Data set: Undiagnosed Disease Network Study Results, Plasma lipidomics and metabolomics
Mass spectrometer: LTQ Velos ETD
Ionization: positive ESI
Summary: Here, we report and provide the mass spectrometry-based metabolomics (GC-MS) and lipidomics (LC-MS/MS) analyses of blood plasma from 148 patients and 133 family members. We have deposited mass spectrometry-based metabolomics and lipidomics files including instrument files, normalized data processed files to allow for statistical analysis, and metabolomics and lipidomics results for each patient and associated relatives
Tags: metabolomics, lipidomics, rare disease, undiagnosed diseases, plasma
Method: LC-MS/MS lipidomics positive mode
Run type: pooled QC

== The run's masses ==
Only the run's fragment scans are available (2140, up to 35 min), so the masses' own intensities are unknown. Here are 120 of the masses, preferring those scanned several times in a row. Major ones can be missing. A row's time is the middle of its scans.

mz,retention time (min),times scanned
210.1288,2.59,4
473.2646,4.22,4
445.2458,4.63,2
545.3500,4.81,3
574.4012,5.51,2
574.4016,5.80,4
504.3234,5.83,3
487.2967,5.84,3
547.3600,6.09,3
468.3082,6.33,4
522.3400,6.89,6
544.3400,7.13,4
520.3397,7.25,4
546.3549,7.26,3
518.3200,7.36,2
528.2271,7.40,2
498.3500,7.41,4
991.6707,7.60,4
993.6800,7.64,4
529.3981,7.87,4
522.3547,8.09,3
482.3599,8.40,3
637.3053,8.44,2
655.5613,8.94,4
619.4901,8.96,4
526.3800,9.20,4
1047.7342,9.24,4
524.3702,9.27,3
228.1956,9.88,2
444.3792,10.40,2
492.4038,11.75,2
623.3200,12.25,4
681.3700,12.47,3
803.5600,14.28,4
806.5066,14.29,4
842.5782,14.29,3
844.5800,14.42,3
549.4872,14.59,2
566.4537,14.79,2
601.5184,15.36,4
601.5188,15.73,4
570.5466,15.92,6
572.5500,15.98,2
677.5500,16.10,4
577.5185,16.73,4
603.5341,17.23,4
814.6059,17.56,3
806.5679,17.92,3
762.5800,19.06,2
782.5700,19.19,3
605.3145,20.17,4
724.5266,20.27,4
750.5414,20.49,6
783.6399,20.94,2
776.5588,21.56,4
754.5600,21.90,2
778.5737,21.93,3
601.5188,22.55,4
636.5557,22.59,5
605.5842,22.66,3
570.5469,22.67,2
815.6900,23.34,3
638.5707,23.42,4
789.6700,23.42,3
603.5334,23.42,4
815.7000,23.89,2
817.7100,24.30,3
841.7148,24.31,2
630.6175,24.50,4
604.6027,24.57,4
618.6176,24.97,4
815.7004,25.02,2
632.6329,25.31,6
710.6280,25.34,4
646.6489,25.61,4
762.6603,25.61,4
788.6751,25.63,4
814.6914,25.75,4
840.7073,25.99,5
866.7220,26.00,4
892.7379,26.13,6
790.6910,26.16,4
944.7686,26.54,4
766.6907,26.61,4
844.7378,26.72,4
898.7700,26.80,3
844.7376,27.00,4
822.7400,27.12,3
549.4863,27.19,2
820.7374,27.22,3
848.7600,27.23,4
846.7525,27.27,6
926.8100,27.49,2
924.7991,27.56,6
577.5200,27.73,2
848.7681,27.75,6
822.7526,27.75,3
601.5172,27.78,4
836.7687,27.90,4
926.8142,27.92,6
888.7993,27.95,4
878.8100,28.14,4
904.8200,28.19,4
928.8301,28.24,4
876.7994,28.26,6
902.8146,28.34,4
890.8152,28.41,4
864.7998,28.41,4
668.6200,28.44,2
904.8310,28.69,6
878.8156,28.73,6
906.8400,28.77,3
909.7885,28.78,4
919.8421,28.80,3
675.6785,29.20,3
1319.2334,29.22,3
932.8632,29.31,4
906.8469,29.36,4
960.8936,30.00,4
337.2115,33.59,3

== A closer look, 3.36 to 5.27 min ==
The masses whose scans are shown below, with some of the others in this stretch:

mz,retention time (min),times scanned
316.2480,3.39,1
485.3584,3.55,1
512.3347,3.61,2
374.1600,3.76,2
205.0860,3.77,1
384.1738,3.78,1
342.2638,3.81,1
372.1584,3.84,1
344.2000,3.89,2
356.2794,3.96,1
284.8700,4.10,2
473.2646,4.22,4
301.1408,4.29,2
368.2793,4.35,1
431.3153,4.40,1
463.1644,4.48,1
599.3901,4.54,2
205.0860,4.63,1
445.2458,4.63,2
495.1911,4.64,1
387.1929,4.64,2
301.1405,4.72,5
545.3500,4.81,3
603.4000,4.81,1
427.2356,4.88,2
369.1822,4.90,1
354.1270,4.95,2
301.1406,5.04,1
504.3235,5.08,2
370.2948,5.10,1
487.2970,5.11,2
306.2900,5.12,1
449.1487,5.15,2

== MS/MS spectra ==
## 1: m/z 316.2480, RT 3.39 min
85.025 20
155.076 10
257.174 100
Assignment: The ion is C17H34NO4+. (p = 1.00). Class: Fatty Acyls.
Fragment ions:
  m/z 257.174 C14H25O4+ (C3H9N lost)

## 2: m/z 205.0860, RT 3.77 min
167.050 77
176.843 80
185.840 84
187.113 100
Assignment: Tentative composition C12H13O3+. This scan alone may not settle the call.

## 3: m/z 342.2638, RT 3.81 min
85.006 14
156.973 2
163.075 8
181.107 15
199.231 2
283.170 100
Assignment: Tentative composition C19H36NO4+. This scan alone may not settle the call. Some main peaks are unassigned, so the spectrum may be mixed.

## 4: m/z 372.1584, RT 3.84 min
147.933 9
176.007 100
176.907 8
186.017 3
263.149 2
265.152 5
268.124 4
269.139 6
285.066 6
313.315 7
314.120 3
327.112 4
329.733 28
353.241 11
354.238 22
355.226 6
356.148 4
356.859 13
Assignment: Tentative composition C19H23ClN5O+. This scan alone may not settle the call. Some main peaks are unassigned, so the spectrum may be mixed.

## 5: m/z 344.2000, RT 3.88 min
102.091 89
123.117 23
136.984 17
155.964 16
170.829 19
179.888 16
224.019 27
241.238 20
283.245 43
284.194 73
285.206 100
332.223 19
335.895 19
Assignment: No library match. No formula scored well. Fragments with one fitting formula: 123.117 C9H15+, 102.091 C5H12NO+.

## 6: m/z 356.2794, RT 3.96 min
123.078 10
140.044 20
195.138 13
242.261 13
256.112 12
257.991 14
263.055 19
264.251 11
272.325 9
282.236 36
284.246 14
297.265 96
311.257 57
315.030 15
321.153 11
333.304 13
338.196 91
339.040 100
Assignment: Tentative composition C20H38NO4+. Some main peaks are unassigned, so the spectrum may be mixed.

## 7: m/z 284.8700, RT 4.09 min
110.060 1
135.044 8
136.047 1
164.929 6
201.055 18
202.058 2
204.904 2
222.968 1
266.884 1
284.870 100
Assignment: Reads as inorganic or metal-containing ion. This scan alone may not settle the call. (p = 0.78)

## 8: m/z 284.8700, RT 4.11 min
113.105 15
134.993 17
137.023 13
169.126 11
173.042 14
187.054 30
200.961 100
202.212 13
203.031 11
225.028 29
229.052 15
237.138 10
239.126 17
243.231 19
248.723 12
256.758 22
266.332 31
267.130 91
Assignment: Reads as inorganic or metal-containing ion. This scan alone may not settle the call. (p = 0.78)

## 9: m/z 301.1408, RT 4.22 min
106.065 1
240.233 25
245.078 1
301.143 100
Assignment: Tentative composition C16H22NaO4+.

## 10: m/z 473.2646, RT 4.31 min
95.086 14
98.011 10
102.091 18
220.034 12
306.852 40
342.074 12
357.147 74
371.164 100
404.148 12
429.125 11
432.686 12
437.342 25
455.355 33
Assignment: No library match. No formula scored well. Fragments with one fitting formula: 102.091 C5H12NO+, 95.086 C7H11+.

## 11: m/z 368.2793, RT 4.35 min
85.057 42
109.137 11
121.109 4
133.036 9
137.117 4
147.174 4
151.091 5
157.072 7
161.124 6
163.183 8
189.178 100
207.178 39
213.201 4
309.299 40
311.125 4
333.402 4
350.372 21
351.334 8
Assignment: The ion is C21H38NO4+. This scan alone may not settle the call. Some main peaks are unassigned, so the spectrum may be mixed.

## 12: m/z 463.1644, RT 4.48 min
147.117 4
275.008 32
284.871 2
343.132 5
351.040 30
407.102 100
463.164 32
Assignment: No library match. Candidate ion formulas, none certain: C20H33O8P2+, score 0.24. Neutral losses: C4H8 to 407.102.

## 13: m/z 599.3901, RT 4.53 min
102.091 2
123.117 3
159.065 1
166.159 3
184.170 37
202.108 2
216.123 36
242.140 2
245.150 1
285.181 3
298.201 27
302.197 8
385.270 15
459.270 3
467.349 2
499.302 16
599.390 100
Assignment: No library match. Candidate ion formulas, none certain: C31H55N2O9+, score 0.28. Fragments with one fitting formula: 166.159 C11H20N+, 123.117 C9H15+, 102.091 C5H12NO+.

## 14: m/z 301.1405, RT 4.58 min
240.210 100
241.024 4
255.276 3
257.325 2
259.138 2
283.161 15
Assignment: Tentative composition C16H22NaO4+. Some main peaks are unassigned, so the spectrum may be mixed.

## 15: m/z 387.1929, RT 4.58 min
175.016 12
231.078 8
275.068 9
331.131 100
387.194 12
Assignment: Tentative composition C22H23N6O+. Possibly formed in the source. (p = 0.69).
Fragment ions:
  m/z 331.131 C18H15N6O+ (C4H8 lost)
  m/z 387.194 C22H23N6O+ precursor

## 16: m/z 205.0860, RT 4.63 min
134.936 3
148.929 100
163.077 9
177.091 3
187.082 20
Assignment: The ion is C12H13O3+. Possibly formed in the source. Some main peaks are unassigned, so the spectrum may be mixed.

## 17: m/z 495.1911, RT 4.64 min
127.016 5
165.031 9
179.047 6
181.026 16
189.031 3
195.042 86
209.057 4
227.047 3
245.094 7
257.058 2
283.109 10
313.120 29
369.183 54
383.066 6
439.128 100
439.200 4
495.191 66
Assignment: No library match. Candidate ion formulas, none certain: C21H37O9P2+, score 0.40. Neutral losses: C4H8 to 439.128.

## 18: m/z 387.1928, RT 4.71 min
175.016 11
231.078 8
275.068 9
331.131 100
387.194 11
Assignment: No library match. Candidate ion formulas, none certain: C19H32O6P+, score 0.52. Under C19H32O6P+: peaks explained: 331.131 C15H24O6P+, 275.068 C11H16O6P+, 231.078 C10H16O4P+, 175.016 C6H8O4P+. Neutral losses: C4H8 to 331.131.

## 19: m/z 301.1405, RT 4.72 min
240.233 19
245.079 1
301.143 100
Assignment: The ion is C16H22NaO4+. Another ion of the same compound would help confirm this.

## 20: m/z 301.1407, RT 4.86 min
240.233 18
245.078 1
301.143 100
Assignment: The ion is C16H22NaO4+. Another ion of the same compound would help confirm this.

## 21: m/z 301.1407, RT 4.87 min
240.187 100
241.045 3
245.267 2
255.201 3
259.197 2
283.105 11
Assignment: The ion is C16H22NaO4+. Another ion of the same compound would help confirm this. Some main peaks are unassigned, so the spectrum may be mixed.

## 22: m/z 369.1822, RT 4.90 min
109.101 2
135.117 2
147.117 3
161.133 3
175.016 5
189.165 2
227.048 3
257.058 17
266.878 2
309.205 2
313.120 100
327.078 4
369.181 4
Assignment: Tentative composition C21H25N2O4+. This scan alone may not settle the call.

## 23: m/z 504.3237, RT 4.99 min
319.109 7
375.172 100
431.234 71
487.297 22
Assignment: Tentative composition C29H47NO4P+. (p = 0.59).
Fragment ions:
  m/z 319.109 C17H20O4P+
  m/z 375.172 C21H28O4P+
  m/z 431.234 C25H36O4P+ (C4H11N lost)
  m/z 487.297 C29H44O4P+ (NH3 lost)
Candidates for C29H43O4P [M+NH4]+, with the chance of each:
  CC(C)(C)c1cc2c(c(C(C)(C)C)c1)OP(=O)(O)Oc1c(cc(C(C)(C)C)cc1C(C)(C)C)C2, p=0.47
  none of these, p=0.53

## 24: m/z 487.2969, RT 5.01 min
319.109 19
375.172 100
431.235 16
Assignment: [M+H]+ of C29H43O4P; best candidate, uncertain: CC(C)(C)c1cc2c(c(C(C)(C)C)c1)OP(=O)(O)Oc1c(cc(C(C)(C)C)cc1C(C)(C)C)C2. (p = 0.54).
Fragment ions:
  m/z 319.109 C17H20O4P+
  m/z 375.172 C21H28O4P+
  m/z 431.235 C25H36O4P+ (C4H8 lost)
Candidates for C29H43O4P [M+H]+, with the chance of each:
  CC(C)(C)c1cc2c(c(C(C)(C)C)c1)OP(=O)(O)Oc1c(cc(C(C)(C)C)cc1C(C)(C)C)C2, p=0.54
  CC(C)(C)c1ccc2c(C(C)(C)C)c1Cc1c(C(C)(C)C)ccc(c1C(C)(C)C)OP(=O)(O)O2, p=0.04
  COP1(=O)Oc2c(cc(C(C)(C)C)cc2C(C)(C)C)-c2cc(C(C)(C)C)cc(C(C)(C)C)c2O1, p=0.04
  CC(C)(C)c1cc2c(c(C(C)(C)C)c1)Cc1c(cc(C(C)(C)C)cc1C(C)(C)C)OP(=O)(O)O2, p=0.04
  none of these, p=0.34

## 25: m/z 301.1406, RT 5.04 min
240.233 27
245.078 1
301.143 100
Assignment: The ion is C16H22NaO4+. Another ion of the same compound would help confirm this.

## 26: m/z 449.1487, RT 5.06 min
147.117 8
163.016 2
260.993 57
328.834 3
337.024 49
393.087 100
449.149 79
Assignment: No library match. Candidate ion formulas, none certain: C19H31O8P2+, score 0.32; C24H27NaO5P+, score 0.10. Neutral losses: C4H8 to 393.087. Fragments with one fitting formula: 147.117 C11H15+.

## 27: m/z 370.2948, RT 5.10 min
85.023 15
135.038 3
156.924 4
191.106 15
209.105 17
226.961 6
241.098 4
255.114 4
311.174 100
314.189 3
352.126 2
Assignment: Tentative composition C21H40NO4+. This scan alone may not settle the call. Some main peaks are unassigned, so the spectrum may be mixed.

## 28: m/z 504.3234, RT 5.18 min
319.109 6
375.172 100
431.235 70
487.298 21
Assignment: Elutes with scan 24, and the two masses fit one molecule, C29H43O4P, as [M+H]+ there and [M+NH4]+ here. That would make the ion C29H47NO4P+.
Fragment ions:
  m/z 319.109 C17H20O4P+
  m/z 375.172 C21H28O4P+
  m/z 431.235 C25H36O4P+ (C4H11N lost)
  m/z 487.298 C29H44O4P+ (NH3 lost)
Candidates for C29H43O4P [M+NH4]+, with the chance of each:
  CC(C)(C)c1cc2c(c(C(C)(C)C)c1)OP(=O)(O)Oc1c(cc(C(C)(C)C)cc1C(C)(C)C)C2, p=0.47
  none of these, p=0.53

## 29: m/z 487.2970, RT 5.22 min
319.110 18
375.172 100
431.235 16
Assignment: [M+H]+ of C29H43O4P; best candidate, uncertain: CC(C)(C)c1cc2c(c(C(C)(C)C)c1)OP(=O)(O)Oc1c(cc(C(C)(C)C)cc1C(C)(C)C)C2. (p = 0.54). Class: Organic phosphoric acids and derivatives.
Fragment ions:
  m/z 319.110 C17H20O4P+
  m/z 375.172 C21H28O4P+
  m/z 431.235 C25H36O4P+ (C4H8 lost)
Candidates for C29H43O4P [M+H]+, with the chance of each:
  CC(C)(C)c1cc2c(c(C(C)(C)C)c1)OP(=O)(O)Oc1c(cc(C(C)(C)C)cc1C(C)(C)C)C2, p=0.54
  CC(C)(C)c1ccc2c(C(C)(C)C)c1Cc1c(C(C)(C)C)ccc(c1C(C)(C)C)OP(=O)(O)O2, p=0.04
  COP1(=O)Oc2c(cc(C(C)(C)C)cc2C(C)(C)C)-c2cc(C(C)(C)C)cc(C(C)(C)C)c2O1, p=0.04
  CC(C)(C)c1cc2c(c(C(C)(C)C)c1)Cc1c(cc(C(C)(C)C)cc1C(C)(C)C)OP(=O)(O)O2, p=0.04
  none of these, p=0.34

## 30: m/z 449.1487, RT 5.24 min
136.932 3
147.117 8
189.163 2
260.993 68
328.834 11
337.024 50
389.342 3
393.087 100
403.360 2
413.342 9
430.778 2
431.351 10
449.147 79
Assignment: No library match. Candidate ion formulas, none certain: C19H31O8P2+, score 0.30; C20H25N4O6S+, score 0.23. Neutral losses: C4H8 to 393.087. Fragments with one fitting formula: 147.117 C11H15+.

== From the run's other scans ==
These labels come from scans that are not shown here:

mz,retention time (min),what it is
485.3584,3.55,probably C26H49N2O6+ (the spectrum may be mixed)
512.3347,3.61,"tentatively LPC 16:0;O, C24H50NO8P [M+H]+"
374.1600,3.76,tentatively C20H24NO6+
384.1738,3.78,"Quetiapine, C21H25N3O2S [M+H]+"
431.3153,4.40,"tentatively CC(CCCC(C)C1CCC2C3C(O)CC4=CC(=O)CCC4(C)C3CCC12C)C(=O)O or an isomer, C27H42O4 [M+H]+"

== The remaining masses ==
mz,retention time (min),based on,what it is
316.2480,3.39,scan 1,C17H34NO4+
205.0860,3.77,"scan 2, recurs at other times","tentatively C12H13O3+ (perhaps background, or a peak's tail)"
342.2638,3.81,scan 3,tentatively C19H36NO4+ (the spectrum may be mixed)
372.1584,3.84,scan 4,tentatively C19H23ClN5O+ (the spectrum may be mixed)
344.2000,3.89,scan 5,not assigned
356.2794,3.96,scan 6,tentatively C20H38NO4+ (the spectrum may be mixed)
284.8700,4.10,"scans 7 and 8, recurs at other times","probably an inorganic or metal-containing ion (perhaps background, or a peak's tail)"
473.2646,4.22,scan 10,not assigned
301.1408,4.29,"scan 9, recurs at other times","tentatively C16H22NaO4+ (perhaps background, or a peak's tail)"
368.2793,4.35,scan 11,probably C21H38NO4+ (the spectrum may be mixed)
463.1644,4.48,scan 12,not assigned
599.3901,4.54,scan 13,not assigned
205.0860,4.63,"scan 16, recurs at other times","probably C12H13O3+ (the spectrum may be mixed) (perhaps background, or a peak's tail)"
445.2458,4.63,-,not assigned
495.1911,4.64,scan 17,not assigned
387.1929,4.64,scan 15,tentatively C22H23N6O+
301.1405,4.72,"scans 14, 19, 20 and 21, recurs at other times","tentatively C16H22NaO4+ (the spectrum may be mixed) (perhaps background, or a peak's tail)"
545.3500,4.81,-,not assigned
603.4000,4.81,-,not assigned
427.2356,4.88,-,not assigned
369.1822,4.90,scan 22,tentatively C21H25N2O4+
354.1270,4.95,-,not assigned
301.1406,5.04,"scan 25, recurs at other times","probably C16H22NaO4+ (perhaps background, or a peak's tail)"
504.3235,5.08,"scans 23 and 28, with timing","probably [M+NH4]+ of the molecule that gives 487.2970 (C29H43O4P), usually a lab contaminant"
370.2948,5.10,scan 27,tentatively C21H40NO4+ (the spectrum may be mixed)
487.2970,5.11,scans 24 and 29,"tentatively CC(C)(C)c1cc2c(c(C(C)(C)C)c1)OP(=O)(O)Oc1c(cc(C(C)(C)C)cc1C(C)(C)C)C2, C29H43O4P [M+H]+, usually a lab contaminant"
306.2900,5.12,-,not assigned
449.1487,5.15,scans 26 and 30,not assigned

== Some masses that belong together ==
- At 5.11 min, 2 masses probably come from one molecule, tentatively CC(C)(C)c1cc2c(c(C(C)(C)C)c1)OP(=O)(O)Oc1c(cc(C(C)(C)C)cc1C(C)(C)C)C2 (C29H43O4P), usually a lab contaminant: 487.2970 [M+H]+ and 504.3235 [M+NH4]+.